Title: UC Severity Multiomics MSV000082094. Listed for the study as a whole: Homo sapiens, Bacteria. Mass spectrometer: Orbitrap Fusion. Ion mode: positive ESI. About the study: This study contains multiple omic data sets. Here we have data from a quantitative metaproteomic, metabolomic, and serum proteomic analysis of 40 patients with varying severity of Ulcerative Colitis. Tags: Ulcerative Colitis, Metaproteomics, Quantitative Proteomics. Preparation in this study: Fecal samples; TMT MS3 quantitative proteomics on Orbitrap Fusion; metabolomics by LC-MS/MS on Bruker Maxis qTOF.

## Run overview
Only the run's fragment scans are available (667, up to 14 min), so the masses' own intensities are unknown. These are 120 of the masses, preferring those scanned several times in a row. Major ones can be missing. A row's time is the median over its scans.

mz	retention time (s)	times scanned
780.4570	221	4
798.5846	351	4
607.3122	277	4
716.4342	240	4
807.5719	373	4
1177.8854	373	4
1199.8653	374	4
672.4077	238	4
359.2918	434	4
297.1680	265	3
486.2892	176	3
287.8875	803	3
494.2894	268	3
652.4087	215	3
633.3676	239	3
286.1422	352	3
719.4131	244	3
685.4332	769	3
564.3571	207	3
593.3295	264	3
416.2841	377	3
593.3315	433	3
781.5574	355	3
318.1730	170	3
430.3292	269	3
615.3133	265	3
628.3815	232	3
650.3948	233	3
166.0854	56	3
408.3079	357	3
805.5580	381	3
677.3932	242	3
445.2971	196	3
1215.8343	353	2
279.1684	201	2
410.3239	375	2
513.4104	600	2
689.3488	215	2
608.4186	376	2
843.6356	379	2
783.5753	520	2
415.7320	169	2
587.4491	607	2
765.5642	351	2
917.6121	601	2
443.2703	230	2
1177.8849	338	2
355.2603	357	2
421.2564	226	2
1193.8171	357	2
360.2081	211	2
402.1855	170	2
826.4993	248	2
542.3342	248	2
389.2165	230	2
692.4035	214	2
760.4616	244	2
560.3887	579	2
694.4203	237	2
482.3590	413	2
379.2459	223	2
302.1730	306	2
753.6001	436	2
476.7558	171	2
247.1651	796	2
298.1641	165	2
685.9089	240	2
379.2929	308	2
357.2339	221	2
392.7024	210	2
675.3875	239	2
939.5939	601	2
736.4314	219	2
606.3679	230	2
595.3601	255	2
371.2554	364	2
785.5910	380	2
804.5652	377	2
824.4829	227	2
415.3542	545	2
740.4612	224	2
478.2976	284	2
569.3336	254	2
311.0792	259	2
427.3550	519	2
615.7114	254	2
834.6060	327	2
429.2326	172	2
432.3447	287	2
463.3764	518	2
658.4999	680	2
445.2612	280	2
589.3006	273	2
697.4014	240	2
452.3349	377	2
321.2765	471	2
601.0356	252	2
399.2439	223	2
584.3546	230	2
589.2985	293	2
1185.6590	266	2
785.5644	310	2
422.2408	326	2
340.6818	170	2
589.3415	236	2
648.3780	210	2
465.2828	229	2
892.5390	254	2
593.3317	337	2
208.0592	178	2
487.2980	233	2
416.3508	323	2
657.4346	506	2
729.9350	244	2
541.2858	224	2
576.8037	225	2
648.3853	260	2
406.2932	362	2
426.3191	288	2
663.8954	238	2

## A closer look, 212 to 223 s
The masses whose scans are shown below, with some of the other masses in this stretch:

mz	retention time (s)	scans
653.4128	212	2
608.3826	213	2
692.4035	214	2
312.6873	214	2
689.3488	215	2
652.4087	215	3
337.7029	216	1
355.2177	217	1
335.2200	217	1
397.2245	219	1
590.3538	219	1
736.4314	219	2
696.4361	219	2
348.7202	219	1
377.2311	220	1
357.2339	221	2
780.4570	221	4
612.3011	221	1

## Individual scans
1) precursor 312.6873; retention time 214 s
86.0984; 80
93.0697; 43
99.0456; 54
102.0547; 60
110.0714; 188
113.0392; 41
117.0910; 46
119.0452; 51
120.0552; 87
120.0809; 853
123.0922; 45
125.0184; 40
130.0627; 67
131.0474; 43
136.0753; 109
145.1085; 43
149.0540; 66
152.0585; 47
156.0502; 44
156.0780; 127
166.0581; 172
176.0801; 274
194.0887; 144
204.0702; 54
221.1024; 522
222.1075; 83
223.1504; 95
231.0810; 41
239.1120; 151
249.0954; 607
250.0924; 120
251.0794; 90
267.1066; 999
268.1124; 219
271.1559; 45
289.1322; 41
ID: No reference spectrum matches. No formula scored well. By mass alone: 102.0547 C4H8NO2+.

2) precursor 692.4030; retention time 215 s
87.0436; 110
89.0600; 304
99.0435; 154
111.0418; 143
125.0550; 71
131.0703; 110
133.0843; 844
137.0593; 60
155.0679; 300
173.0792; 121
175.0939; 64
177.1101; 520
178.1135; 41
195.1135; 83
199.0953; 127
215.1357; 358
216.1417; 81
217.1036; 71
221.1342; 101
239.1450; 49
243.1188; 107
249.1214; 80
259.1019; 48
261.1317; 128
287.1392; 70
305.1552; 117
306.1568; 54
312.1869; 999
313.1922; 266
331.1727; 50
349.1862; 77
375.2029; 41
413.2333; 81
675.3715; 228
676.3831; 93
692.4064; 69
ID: Ion formula C30H62NO16+; adduct and structure open. This scan alone may not settle the call.

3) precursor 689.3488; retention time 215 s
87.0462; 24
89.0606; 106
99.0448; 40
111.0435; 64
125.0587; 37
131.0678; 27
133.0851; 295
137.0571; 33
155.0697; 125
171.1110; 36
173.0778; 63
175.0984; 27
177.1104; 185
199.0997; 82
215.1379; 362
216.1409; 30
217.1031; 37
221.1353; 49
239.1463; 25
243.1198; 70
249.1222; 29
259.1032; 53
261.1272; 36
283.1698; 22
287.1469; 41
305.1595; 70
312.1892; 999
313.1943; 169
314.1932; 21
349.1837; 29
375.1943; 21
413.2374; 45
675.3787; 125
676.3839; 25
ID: Ion C33H49N6O10+, likely [M+H]+ of C33H48N6O10; structure open. Confidence 0.90. Likely class: Polypeptides. This scan alone may not settle the call.
Chance of each structure for C33H48N6O10 [M+H]+: CC(C)C(NC(=O)C1CCCN1C(=O)C1CCCN1C(=O)C(NC(=O)C(Cc1ccccc1)NC(=O)C(N)CCC(=O)O)C(C)O)C(=O)O (in silico): 0.17 | none of these: 0.83
Peak assignments: 221.1353 = C6H17N6O3+ | 215.1379 = C10H19N2O3+ | 155.0697 = C8H11O3+ | 133.0851 = C6H13O3+ | 111.0435 = C6H7O2+

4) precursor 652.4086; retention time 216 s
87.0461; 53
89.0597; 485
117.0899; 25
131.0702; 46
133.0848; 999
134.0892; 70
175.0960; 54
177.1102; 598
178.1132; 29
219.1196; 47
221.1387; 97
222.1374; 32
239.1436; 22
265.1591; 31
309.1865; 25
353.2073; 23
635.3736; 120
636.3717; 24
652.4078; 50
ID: Likely HO-PEG14-OH, OCCOCCOCCOCCOCCOCCOCCOCCOCCOCCOCCOCCOCCOCCO (C28H58O15, [M+NH4]+). Confidence 0.85. Likely class: Organooxygen compounds.
Chance of each structure for C28H58O15 [M+NH4]+: HO-PEG14-OH, OCCOCCOCCOCCOCCOCCOCCOCCOCCOCCOCCOCCOCCOCCO: 0.85 | none of these: 0.15
Peak assignments: 652.4078 = precursor | 221.1387 = C10H21O5+ (*CCOCCOCCOCCOCCO) | 175.0960 = C8H15O4+ | 133.0848 = C6H13O3+ (*CCOCCOCCO) | 131.0702 = C6H11O3+ | 89.0597 = C4H9O2+ (*CCOCCO)

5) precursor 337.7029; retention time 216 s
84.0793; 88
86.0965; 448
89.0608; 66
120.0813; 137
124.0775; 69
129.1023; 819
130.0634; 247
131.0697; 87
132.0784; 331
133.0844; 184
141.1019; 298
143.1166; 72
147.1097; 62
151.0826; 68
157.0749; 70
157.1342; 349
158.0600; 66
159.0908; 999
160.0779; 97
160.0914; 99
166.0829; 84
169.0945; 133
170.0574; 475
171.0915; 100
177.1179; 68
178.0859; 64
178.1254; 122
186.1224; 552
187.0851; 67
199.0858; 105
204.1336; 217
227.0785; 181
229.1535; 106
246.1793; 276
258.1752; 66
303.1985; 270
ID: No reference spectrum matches. No formula scored well. By mass alone: 129.1023 C6H13N2O+, 120.0813 C8H10N+, 86.0965 C5H12N+. Often a marker: 86.0965 (leucine or isoleucine immonium); isomers are possible.

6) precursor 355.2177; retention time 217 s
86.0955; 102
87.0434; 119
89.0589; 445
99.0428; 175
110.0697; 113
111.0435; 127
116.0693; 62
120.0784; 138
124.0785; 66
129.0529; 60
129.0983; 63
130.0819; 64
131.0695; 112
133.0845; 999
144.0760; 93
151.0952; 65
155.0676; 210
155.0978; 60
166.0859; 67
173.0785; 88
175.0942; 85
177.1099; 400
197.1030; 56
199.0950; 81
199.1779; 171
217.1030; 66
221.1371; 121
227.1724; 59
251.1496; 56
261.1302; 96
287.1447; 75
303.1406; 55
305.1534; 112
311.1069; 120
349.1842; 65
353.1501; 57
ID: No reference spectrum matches. No formula scored well. By mass alone: 144.0760 C5H10N3O2+, 116.0693 C5H10NO2+, 89.0589 C4H9O2+, 87.0434 C4H7O2+, 86.0955 C5H12N+. Often a marker: 89.0589 (polyethylene glycol unit); isomers are possible.

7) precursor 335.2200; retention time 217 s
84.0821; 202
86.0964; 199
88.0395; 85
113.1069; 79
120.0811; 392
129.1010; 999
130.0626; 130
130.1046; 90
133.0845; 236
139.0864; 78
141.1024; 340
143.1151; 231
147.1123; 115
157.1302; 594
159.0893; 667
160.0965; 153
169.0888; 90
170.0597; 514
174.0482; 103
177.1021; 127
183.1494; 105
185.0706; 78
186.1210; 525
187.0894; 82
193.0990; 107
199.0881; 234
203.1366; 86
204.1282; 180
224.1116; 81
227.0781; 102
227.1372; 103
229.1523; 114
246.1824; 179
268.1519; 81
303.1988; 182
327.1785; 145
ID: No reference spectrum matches. No formula scored well. By mass alone: 147.1123 C6H15N2O2+, 141.1024 C7H13N2O+, 120.0811 C8H10N+, 113.1069 C6H13N2+, 88.0395 C3H6NO2+, 86.0964 C5H12N+. Often a marker: 120.0811 (phenylalanine immonium), 86.0964 (leucine or isoleucine immonium); isomers are possible.

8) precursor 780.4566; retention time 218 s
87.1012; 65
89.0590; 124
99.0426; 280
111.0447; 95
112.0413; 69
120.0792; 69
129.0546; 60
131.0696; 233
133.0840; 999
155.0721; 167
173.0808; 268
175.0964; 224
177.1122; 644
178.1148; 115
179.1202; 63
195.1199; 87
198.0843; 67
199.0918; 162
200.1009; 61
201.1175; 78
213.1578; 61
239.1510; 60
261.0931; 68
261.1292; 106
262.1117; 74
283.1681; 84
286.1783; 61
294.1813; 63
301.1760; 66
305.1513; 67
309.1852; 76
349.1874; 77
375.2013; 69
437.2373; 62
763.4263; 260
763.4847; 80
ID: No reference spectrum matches. No formula scored well. By mass alone: 111.0447 C6H7O2+, 89.0590 C4H9O2+.

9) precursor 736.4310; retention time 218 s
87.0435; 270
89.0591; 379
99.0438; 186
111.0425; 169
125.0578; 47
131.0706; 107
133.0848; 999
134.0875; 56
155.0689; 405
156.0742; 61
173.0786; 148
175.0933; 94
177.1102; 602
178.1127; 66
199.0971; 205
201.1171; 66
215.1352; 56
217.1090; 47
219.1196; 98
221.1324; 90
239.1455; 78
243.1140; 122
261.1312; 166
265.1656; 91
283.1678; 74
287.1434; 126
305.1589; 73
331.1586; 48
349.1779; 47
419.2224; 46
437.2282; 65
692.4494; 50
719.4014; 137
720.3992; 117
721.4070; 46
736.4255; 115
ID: Best ion formula, uncertain: C32H66NO17+. Confidence 0.56.
Peak assignments: 736.4255 = precursor | 720.3992 = C31H62NO17+ (loss of CH4) | 719.4014 = C32H63O17+ (loss of NH3) | 349.1779 = C23H25O3+ | 331.1586 = C12H27O10+ | 305.1589 = C14H25O7+ | 287.1434 = C21H19O+ | 283.1678 = C19H23O2+ | 265.1656 = C12H25O6+ | 261.1312 = C12H21O6+ | 221.1324 = C17H17+ | 199.0971 = C10H15O4+ | 155.0689 = C8H11O3+ | 133.0848 = C6H13O3+ | 131.0706 = C6H11O3+ | 99.0438 = C5H7O2+ | 89.0591 = C4H9O2+ | 87.0435 = C4H7O2+

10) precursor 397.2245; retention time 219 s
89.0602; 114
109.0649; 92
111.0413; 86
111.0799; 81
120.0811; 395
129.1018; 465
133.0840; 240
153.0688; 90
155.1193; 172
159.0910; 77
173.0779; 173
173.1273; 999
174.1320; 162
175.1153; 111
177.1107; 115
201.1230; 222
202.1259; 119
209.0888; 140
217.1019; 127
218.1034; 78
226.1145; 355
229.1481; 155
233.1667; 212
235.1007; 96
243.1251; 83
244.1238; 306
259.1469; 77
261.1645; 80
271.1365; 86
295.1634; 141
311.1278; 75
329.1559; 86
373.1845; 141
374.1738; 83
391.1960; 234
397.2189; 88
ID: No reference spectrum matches. No formula scored well. By mass alone: 159.0910 C10H11N2+, 120.0811 C8H10N+, 109.0649 C7H9O+, 89.0602 C4H9O2+. Often a marker: 120.0811 (phenylalanine immonium); isomers are possible.

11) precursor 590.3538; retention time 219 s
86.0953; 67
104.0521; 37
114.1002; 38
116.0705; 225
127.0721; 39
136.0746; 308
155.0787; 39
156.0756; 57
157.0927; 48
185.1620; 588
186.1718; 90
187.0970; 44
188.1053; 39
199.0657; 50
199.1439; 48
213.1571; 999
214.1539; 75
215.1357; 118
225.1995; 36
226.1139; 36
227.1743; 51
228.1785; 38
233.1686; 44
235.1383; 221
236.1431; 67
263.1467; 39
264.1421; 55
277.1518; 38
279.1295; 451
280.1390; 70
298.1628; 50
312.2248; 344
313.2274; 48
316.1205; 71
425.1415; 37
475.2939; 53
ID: Ion C30H48N5O7+, likely [M+H]+ of C30H47N5O7; structure open. Confidence 0.71.
Chance of each structure for C30H47N5O7 [M+H]+: CC(C)CC(N)C(=O)NC(C(=O)NC(C(=O)NC(Cc1ccc(O)cc1)C(=O)N1CCCC1C(=O)O)C(C)C)C(C)C: 0.38 | none of these: 0.62
Peak assignments: 312.2248 = C11H30N5O5+ | 279.1295 = C9H19N4O6+ | 235.1383 = C8H19N4O4+ | 227.1743 = C12H23N2O2+ | 214.1539 = C10H20N3O2+ | 199.1439 = C10H19N2O2+ | 186.1718 = C8H20N5+ | 156.0756 = C6H10N3O2+ | 136.0746 = C8H10NO+ | 116.0705 = C5H10NO2+ | 86.0953 = C5H12N+

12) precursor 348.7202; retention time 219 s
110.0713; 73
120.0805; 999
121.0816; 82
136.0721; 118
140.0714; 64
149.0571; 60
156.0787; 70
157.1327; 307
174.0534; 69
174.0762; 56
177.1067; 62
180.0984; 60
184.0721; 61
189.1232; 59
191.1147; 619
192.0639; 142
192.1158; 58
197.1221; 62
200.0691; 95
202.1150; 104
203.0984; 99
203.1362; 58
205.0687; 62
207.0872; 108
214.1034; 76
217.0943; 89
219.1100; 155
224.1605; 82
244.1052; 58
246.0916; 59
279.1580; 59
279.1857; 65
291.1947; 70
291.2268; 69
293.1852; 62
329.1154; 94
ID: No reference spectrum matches. No formula scored well. By mass alone: 140.0714 C7H10NO2+, 120.0805 C8H10N+. Often a marker: 120.0805 (phenylalanine immonium); isomers are possible.

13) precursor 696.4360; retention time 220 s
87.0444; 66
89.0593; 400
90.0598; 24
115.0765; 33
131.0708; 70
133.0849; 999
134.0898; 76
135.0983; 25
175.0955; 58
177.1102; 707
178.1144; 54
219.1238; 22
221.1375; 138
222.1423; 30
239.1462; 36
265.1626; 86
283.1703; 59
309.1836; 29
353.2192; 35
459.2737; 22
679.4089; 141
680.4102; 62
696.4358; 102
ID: Likely HO-PEG15-OH, OCCOCCOCCOCCOCCOCCOCCOCCOCCOCCOCCOCCOCCOCCOCCO (C30H62O16, [M+NH4]+). Confidence 0.74. Likely class: Organooxygen compounds.
Chance of each structure for C30H62O16 [M+NH4]+: HO-PEG15-OH, OCCOCCOCCOCCOCCOCCOCCOCCOCCOCCOCCOCCOCCOCCOCCO: 0.74 | none of these: 0.26
Peak assignments: 696.4358 = precursor | 679.4089 = C30H63O16+ (loss of NH3) | 283.1703 = C19H23O2+ | 265.1626 = C12H25O6+ (*CCOCCOCCOCCOCCOCCO) | 221.1375 = C10H21O5+ (*CCOCCOCCOCCOCCO) | 175.0955 = C8H15O4+ | 133.0849 = C6H13O3+ (*CCOCCOCCO) | 131.0708 = C6H11O3+ | 89.0593 = C4H9O2+ (*CCOCCO) | 87.0444 = C4H7O2+

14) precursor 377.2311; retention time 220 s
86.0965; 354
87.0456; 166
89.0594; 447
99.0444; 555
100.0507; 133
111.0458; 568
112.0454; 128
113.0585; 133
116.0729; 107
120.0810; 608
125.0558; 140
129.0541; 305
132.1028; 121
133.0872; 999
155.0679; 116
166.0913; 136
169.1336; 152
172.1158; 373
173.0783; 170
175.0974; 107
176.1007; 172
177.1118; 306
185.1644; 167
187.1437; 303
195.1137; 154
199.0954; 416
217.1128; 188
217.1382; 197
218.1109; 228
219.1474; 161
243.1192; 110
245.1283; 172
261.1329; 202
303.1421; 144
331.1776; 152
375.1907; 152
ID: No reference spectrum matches. No formula scored well. By mass alone: 169.1336 C9H17N2O+, 120.0810 C8H10N+, 99.0444 C5H7O2+, 89.0594 C4H9O2+, 86.0965 C5H12N+. Often a marker: 120.0810 (phenylalanine immonium), 89.0594 (polyethylene glycol unit), 86.0965 (leucine or isoleucine immonium); isomers are possible.

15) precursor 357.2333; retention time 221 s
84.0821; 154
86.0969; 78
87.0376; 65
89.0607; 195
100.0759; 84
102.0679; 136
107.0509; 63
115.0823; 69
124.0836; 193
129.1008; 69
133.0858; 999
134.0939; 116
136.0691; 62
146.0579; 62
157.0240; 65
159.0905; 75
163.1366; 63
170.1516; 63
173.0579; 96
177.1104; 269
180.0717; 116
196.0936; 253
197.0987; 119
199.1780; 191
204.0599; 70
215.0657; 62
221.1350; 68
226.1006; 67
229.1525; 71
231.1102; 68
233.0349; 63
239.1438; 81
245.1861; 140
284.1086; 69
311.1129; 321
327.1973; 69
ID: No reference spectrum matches. No formula scored well. By mass alone: 100.0759 C5H10NO+, 86.0969 C5H12N+.

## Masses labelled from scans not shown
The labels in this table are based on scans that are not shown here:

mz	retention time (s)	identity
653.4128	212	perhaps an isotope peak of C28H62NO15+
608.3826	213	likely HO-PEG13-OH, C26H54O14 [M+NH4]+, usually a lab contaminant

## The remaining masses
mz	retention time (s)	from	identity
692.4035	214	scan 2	probably C30H62NO16+, in a PEG-type series, so probably a contaminant
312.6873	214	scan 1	no label
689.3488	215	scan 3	probably C33H48N6O10 [M+H]+
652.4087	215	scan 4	likely HO-PEG14-OH, C28H58O15 [M+NH4]+, usually a lab contaminant
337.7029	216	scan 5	no label
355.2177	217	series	probably an ethoxylated polymer, one of a series with steps of C2H4O
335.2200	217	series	probably an ethoxylated polymer, one of a series with steps of C2H4O
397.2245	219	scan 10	no label
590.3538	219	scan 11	probably C30H47N5O7 [M+H]+
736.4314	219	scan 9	tentatively C32H66NO17+, in a PEG-type series, so probably a contaminant
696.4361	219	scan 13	likely HO-PEG15-OH, C30H62O16 [M+NH4]+, usually a lab contaminant
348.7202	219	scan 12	no label
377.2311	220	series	probably an ethoxylated polymer, one of a series with steps of C2H4O
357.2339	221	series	probably an ethoxylated polymer, one of a series with steps of C2H4O
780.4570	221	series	probably an ethoxylated polymer, one of a series with steps of C2H4O
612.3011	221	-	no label